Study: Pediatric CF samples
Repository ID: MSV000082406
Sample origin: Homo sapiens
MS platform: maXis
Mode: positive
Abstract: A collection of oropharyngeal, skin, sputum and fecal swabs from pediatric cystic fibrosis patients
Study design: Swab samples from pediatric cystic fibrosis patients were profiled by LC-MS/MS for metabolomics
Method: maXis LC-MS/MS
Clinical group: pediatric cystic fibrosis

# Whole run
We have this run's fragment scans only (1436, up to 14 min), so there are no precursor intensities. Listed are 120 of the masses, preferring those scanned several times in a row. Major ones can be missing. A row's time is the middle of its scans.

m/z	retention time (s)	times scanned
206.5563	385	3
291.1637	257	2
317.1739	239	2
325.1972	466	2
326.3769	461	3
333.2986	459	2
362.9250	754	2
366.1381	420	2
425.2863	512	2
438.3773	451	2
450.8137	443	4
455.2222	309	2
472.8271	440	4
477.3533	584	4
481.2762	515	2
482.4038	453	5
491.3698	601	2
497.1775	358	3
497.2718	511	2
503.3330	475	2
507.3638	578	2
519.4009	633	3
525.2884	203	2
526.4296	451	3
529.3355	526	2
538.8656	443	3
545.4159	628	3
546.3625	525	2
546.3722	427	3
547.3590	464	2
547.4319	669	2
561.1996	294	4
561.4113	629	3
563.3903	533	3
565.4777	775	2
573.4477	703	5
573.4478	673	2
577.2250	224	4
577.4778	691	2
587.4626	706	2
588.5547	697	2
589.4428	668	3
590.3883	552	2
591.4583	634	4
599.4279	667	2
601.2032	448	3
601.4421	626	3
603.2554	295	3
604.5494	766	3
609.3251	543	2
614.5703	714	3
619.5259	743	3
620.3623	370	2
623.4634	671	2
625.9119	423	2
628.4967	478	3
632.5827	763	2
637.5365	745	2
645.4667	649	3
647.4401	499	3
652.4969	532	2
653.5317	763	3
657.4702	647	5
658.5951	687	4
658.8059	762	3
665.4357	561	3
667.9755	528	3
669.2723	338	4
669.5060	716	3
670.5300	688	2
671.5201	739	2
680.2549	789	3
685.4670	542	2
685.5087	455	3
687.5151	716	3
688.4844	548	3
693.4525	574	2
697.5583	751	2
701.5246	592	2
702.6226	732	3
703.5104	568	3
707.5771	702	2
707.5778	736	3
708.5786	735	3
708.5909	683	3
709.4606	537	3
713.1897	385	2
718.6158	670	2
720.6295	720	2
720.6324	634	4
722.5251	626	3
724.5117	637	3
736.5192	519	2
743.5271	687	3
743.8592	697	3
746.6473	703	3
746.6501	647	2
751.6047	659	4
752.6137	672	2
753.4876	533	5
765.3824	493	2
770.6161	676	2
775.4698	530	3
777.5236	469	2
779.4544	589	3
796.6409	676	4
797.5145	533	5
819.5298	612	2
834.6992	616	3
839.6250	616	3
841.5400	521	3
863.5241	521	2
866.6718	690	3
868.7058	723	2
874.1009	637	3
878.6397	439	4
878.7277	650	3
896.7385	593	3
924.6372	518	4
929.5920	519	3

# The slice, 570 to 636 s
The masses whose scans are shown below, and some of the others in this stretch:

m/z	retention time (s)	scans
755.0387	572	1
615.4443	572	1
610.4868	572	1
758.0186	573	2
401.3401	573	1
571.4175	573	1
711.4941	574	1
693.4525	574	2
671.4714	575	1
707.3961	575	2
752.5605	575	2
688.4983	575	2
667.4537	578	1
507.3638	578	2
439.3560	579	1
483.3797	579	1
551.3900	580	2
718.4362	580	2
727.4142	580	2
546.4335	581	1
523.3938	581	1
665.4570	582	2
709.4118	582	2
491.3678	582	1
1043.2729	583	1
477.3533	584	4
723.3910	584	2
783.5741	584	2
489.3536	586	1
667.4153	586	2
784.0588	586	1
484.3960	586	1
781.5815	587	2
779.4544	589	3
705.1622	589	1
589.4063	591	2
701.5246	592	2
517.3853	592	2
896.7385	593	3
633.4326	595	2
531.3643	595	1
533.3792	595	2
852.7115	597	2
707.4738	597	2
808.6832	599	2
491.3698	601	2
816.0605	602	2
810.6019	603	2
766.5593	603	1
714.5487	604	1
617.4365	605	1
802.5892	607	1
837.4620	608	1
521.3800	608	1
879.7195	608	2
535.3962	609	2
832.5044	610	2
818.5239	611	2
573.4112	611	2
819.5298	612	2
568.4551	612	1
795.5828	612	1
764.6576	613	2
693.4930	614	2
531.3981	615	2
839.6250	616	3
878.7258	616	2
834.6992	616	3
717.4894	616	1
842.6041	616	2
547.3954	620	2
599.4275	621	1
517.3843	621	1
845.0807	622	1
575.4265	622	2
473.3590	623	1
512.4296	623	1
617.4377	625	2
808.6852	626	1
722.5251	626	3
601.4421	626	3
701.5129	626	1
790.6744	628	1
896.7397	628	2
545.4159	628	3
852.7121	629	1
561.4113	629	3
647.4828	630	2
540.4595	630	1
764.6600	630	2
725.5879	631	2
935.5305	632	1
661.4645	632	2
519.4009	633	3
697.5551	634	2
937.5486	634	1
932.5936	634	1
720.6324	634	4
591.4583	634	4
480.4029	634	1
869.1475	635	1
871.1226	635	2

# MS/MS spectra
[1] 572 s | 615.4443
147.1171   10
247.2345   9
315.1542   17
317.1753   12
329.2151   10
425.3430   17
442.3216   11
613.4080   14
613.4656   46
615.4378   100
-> By mass alone: 147.1171 C11H15+.

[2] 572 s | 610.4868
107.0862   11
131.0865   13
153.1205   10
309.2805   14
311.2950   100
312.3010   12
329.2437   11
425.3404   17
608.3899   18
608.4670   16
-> [M+NH4]+ of C32H64O9; a weak lead is CCCCCCCCCCCCCCCCCC(=O)OCCOCCOCCOCCOCCOCCOCCO or something close to it. Class: Fatty Acyls. This scan alone may not settle the call.
Fragment ions:
  107.0862 C8H11+
  311.2950 C20H39O2+

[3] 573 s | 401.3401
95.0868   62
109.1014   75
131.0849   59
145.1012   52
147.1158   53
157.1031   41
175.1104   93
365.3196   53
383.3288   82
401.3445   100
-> Tentative formulas, best first: C27H45O2+ 0.96. Under C27H45O2+: fragments: 383.3288 C27H43O+, 365.3196 C27H41+, 175.1104 C12H15O+, 147.1158 C11H15+, 145.1012 C11H13+, 131.0849 C10H11+, 109.1014 C8H13+. Precursor loses H2O to 383.3288, 2 H2O to 365.3196.

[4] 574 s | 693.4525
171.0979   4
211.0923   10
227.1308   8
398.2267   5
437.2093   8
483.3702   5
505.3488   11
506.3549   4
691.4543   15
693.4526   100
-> The ion is C37H66NaO10+. This scan alone may not settle the call.

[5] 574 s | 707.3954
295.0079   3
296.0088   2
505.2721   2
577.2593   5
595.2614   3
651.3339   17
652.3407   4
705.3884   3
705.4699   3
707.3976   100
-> Precursor loses C4H8 to 651.3339.

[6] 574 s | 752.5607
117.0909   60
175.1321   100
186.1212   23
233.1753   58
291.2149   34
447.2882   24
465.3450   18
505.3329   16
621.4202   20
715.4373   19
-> Best ion formula, uncertain: C43H79NO7P+. This scan alone may not settle the call.
Fragment ions:
  117.0909 C6H13O2+
  175.1321 C9H19O3+
  233.1753 C12H25O4+
  447.2882 C26H42NO3P+•

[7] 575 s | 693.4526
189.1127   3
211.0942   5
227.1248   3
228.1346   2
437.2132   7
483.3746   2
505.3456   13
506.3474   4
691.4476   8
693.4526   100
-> The ion is C37H66NaO10+. This scan alone may not settle the call.

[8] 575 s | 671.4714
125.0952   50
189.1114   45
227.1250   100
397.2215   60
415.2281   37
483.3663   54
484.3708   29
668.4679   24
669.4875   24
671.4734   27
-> The ion is C37H67O10+. This scan alone may not settle the call.

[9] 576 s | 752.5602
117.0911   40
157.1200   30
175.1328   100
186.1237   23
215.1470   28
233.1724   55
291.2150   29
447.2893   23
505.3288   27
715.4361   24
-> Best ion formula, uncertain: C43H79NO7P+. This scan alone may not settle the call.

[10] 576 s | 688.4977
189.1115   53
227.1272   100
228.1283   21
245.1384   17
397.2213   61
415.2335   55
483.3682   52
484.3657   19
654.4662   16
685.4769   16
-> Best ion formula, uncertain: C37H70NO10+.
Fragment ions:
  189.1115 C9H17O4+
  227.1272 C12H19O4+
  245.1384 C12H21O5+
  415.2335 C21H35O8+
  483.3682 C28H51O6+
  654.4662 C37H66O9+•

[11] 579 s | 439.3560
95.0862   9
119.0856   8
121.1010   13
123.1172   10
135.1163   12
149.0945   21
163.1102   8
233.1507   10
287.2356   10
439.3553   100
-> The ion is C30H47O2+. This scan alone may not settle the call.

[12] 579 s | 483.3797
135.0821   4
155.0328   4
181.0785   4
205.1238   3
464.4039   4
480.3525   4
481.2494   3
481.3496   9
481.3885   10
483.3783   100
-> Best ion formula, uncertain: C30H52NaO3+. This scan alone may not settle the call.

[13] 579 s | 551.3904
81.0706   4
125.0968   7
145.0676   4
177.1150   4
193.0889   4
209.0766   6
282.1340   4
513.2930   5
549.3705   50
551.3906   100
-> Best ion formula, uncertain: C30H56NaO7+. This ion alone may not settle the call.

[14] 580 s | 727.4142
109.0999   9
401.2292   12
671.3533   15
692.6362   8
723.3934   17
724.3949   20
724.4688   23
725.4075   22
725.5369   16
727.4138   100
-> Precursor loses C4H8 to 671.3533.

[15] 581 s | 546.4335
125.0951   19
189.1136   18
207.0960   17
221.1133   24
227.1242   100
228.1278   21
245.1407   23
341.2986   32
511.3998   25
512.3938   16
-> Best ion formula, uncertain: C30H60NO7+. This scan alone may not settle the call. Much of the strong signal is not assigned to this ion.

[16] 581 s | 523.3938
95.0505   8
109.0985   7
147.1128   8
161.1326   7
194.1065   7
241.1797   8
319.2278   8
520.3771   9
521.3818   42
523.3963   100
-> By mass alone: 161.1326 C12H17+.

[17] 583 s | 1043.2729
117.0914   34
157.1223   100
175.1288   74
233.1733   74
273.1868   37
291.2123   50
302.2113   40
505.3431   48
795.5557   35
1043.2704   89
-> By mass alone: 157.1223 C9H17O2+, 117.0914 C6H13O2+.

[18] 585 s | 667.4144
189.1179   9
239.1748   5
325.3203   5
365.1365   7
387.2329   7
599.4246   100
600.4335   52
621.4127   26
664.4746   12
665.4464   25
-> Best ion formula, uncertain: C38H60NaO8+. This scan alone may not settle the call.
Fragment ions:
  387.2329 C18H36NaO7+
  600.4335 C37H60O6+•
  621.4127 C37H58NaO6+ loss of CH2O2

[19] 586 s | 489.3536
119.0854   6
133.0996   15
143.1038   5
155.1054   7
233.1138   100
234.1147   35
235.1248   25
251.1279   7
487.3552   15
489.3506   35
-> C28H50NaO5+; most likely C28H50O5 as [M+Na]+. No structure assigned. This scan alone may not settle the call.
Fragment ions:
  119.0854 C9H11+
  155.1054 C9H15O2+
  233.1138 C12H18NaO3+
  251.1279 C14H19O4+
  489.3506 precursor

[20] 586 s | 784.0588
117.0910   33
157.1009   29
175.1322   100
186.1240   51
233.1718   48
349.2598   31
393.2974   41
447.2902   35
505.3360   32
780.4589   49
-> By mass alone: 157.1009 C12H13+, 117.0910 C6H13O2+.

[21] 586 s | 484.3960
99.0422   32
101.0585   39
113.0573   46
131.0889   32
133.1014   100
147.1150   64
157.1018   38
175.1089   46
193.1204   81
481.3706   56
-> Best ion formula, uncertain: C28H54NO5+. This scan alone may not settle the call.

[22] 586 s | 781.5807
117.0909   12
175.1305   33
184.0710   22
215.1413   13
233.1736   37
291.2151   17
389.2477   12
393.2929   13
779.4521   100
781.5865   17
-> By mass alone: 117.0909 C6H13O2+.

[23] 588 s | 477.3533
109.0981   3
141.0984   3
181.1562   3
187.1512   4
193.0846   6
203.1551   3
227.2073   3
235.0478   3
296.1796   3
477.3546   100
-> Best ion formula, uncertain: C29H49O5+. This scan alone may not settle the call.

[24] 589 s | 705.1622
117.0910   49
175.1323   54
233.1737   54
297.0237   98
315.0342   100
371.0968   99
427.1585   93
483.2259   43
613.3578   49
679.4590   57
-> Best ion formula, uncertain: C30H34NaO18+. This scan alone may not settle the call.

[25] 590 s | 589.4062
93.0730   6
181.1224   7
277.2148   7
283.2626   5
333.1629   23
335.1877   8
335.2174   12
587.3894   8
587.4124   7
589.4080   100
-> Best ion formula, uncertain: C35H57O7+. This scan alone may not settle the call.

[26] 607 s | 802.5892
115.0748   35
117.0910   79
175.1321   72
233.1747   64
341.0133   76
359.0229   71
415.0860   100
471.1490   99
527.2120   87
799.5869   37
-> By mass alone: 117.0910 C6H13O2+.

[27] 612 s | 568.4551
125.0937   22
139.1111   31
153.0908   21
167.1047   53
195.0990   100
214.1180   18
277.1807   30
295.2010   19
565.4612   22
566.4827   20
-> Best ion formula, uncertain: C33H62NO6+. This scan alone may not settle the call. Much of the strong signal is not assigned to this ion.

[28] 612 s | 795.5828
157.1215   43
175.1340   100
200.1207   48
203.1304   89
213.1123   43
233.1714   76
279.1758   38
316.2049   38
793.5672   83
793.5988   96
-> Best ion formula, uncertain: C41H84N2O10P+.

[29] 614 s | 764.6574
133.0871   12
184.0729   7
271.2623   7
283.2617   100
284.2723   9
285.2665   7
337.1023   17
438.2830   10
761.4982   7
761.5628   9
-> Best ion formula, uncertain: C43H90NO9+. This scan alone may not settle the call.
Candidates for C43H86O9 [M+NH4]+, with the chance of each:
  CCCCCCCCCCCCCCCC(=O)OCCOCCOCCOCCOCCOCCOCCOCCCCCCCCCCCCC (0.34)
  something else (0.66)
Fragment ions:
  271.2623 C17H35O2+
  283.2617 C18H35O2+

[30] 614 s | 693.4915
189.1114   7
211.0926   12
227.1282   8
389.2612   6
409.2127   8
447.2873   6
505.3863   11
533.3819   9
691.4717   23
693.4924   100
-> Not annotated.

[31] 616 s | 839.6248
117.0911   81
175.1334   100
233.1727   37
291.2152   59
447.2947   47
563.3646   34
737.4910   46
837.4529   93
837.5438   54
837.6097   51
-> By mass alone: 117.0911 C6H13O2+.

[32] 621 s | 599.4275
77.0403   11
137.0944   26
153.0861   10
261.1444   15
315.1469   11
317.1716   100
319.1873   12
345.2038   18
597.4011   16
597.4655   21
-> Best ion formula, uncertain: C35H60NaO6+. This scan alone may not settle the call.
Fragment ions:
  261.1444 C14H22NaO3+
  317.1716 C17H26NaO4+
  319.1873 C17H28NaO4+

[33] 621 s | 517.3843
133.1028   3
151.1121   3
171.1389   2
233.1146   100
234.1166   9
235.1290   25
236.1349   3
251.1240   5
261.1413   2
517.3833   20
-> C30H54NaO5+; most likely C30H54O5 as [M+Na]+. No structure assigned.
Fragment ions:
  233.1146 C12H18NaO3+
  235.1290 C12H20NaO3+
  251.1240 C12H20NaO4+
  517.3833 precursor

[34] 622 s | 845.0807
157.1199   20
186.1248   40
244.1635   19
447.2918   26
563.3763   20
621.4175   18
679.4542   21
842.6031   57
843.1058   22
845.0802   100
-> Unknown.

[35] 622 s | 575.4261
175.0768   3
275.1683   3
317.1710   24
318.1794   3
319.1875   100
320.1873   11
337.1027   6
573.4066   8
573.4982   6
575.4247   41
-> Best ion formula, uncertain: C33H60NaO6+.
Fragment ions:
  317.1710 C17H26NaO4+
  319.1875 C17H28NaO4+
  575.4247 precursor

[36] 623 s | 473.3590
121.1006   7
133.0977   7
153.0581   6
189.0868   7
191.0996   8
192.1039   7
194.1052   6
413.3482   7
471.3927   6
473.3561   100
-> Best ion formula, uncertain: C28H50NaO4+. This ion alone may not settle the call.

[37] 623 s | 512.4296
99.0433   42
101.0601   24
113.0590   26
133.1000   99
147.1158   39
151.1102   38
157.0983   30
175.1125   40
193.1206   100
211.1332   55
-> Elutes with scan 33, and the two masses fit one molecule, C30H54O5, as [M+Na]+ there and [M+NH4]+ here. So this ion is probably C30H58NO5+.
Fragment ions:
  99.0433 C5H7O2+
  101.0601 C5H9O2+
  113.0590 C6H9O2+
  133.1000 C10H13+
  147.1158 C11H15+
  211.1332 C12H19O3+

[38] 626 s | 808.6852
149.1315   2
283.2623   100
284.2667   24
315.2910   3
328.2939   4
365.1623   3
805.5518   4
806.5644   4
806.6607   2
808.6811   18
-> [M+NH4]+ of C45H90O10; a weak lead is CCCCCCCCCCCCCCCC(=O)OCCOCCOCCOCCOCCOCCOCCOCCOCCCCCCCCCCCCC or something close to it. This scan alone may not settle the call.
Fragment ions:
  283.2623 C18H35O2+
  808.6811 precursor

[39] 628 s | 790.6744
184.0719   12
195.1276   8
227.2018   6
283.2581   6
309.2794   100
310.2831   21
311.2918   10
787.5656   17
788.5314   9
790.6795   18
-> Best ion formula, uncertain: C45H92NO9+. This scan alone may not settle the call.
Fragment ions:
  309.2794 C20H37O2+
  790.6795 precursor

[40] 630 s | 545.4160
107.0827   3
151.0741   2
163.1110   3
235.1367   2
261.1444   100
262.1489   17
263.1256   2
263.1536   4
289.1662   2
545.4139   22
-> Best ion formula, uncertain: C32H58NaO5+. This scan alone may not settle the call.
Fragment ions:
  261.1444 C14H22NaO3+
  545.4139 precursor

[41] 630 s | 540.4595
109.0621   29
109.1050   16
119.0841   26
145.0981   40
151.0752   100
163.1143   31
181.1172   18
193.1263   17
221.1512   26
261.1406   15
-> Best ion formula, uncertain: C32H62NO5+. Much of the strong signal is not assigned to this ion.

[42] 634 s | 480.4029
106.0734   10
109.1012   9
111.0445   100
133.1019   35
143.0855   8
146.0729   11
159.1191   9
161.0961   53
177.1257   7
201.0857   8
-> Best ion formula, uncertain: C29H54NO4+.
Fragment ions:
  109.1012 C8H13+
  111.0445 C6H7O2+
  143.0855 C11H11+
  146.0729 C10H10O+•
  161.0961 C11H13O+

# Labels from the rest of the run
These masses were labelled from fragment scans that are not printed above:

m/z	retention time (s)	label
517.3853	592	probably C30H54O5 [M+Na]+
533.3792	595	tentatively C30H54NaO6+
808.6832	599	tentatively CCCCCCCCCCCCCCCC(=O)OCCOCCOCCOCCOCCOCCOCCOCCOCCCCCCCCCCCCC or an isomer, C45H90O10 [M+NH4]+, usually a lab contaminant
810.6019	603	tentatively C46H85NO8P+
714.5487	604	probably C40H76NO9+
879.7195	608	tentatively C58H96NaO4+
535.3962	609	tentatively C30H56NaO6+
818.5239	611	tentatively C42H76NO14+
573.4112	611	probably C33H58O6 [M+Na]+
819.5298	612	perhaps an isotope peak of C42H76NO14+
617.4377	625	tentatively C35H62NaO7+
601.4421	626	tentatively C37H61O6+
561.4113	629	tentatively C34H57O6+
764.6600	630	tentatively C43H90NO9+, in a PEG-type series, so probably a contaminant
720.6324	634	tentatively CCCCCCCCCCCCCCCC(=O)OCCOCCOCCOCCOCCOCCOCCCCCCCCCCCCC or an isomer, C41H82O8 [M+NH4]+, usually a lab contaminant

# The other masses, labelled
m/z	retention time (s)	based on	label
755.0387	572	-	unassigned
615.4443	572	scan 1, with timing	probably [M+Na]+ of the molecule that gives 610.4868 (tentatively CCCCCCCCCCCCCCCCCC(=O)OCCOCCOCCOCCOCCOCCOCCO or an isomer), usually a lab contaminant
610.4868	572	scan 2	tentatively CCCCCCCCCCCCCCCCCC(=O)OCCOCCOCCOCCOCCOCCOCCO or an isomer, C32H64O9 [M+NH4]+, usually a lab contaminant
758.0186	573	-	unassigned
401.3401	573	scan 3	unassigned
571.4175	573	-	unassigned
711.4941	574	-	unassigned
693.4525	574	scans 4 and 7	probably C37H66NaO10+
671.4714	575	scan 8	probably C37H67O10+
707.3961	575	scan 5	unassigned
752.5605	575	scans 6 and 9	tentatively C43H79NO7P+
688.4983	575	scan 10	tentatively C37H70NO10+
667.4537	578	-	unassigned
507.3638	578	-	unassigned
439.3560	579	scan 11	probably C30H47O2+
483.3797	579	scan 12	tentatively C30H52NaO3+
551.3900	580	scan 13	tentatively C30H56NaO7+
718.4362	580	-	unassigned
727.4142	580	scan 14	unassigned
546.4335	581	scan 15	tentatively C30H60NO7+ (the spectrum may be mixed)
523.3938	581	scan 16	unassigned
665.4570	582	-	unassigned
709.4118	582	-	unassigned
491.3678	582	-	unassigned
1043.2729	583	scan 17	unassigned
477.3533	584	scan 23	tentatively C29H49O5+
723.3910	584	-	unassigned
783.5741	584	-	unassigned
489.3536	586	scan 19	probably C28H50O5 [M+Na]+
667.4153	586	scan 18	tentatively C38H60NaO8+
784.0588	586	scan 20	unassigned
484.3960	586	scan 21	tentatively C28H54NO5+
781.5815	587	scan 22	unassigned
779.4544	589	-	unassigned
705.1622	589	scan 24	tentatively C30H34NaO18+
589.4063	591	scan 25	tentatively C35H57O7+
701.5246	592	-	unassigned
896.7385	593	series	probably an ethoxylated polymer, one of a series with steps of C2H4O
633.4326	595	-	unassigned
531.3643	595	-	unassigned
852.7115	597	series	probably an ethoxylated polymer, one of a series with steps of C2H4O
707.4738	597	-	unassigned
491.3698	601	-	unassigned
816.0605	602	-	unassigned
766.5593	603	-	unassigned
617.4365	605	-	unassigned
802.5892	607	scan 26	unassigned
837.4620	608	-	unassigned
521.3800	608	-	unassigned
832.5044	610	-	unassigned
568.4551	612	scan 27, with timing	probably [M+NH4]+ of the molecule that gives 573.4112 (C33H58O6)
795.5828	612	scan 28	tentatively C41H84N2O10P+
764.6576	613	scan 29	tentatively C43H90NO9+, in a PEG-type series, so probably a contaminant
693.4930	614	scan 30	unassigned
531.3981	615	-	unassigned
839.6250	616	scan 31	unassigned
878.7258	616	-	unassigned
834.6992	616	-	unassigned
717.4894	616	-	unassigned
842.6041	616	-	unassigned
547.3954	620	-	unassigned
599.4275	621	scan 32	tentatively C35H60NaO6+
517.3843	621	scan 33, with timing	probably [M+Na]+ of the molecule that gives 512.4296 (C30H54O5)
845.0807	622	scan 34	unassigned
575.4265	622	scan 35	tentatively C33H60NaO6+
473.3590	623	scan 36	tentatively C28H50NaO4+
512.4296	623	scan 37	probably C30H54O5 [M+NH4]+
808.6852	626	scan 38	tentatively CCCCCCCCCCCCCCCC(=O)OCCOCCOCCOCCOCCOCCOCCOCCOCCCCCCCCCCCCC or an isomer, C45H90O10 [M+NH4]+, usually a lab contaminant
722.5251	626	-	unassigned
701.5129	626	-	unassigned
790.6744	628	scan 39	tentatively C45H92NO9+
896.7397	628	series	probably an ethoxylated polymer, one of a series with steps of C2H4O
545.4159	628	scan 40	tentatively C32H58NaO5+
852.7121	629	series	probably an ethoxylated polymer, one of a series with steps of C2H4O
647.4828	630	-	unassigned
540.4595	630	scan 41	tentatively C32H62NO5+ (the spectrum may be mixed)
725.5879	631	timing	probably [M+Na]+ of the molecule that gives 720.6324 (C41H82O8), usually a lab contaminant
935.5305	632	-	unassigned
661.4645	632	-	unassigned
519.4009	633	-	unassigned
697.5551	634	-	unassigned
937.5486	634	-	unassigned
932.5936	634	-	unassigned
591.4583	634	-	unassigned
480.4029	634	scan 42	tentatively C29H54NO4+
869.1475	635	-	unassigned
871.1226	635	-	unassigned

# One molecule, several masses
- At 572 s, 2 masses probably come from one molecule, tentatively CCCCCCCCCCCCCCCCCC(=O)OCCOCCOCCOCCOCCOCCOCCO or an isomer (C32H64O9), usually a lab contaminant: 610.4868 [M+NH4]+ and 615.4443 [M+Na]+.
- At 611 s, 2 masses probably come from one molecule, C33H58O6: 573.4112 [M+Na]+ and 568.4551 [M+NH4]+.
- At 623 s, 2 masses probably come from one molecule, C30H54O5: 512.4296 [M+NH4]+ and 517.3843 [M+Na]+.
- At 634 s, 2 masses probably come from one molecule, tentatively CCCCCCCCCCCCCCCC(=O)OCCOCCOCCOCCOCCOCCOCCCCCCCCCCCCC or an isomer (C41H82O8), usually a lab contaminant: 720.6324 [M+NH4]+ and 725.5879 [M+Na]+.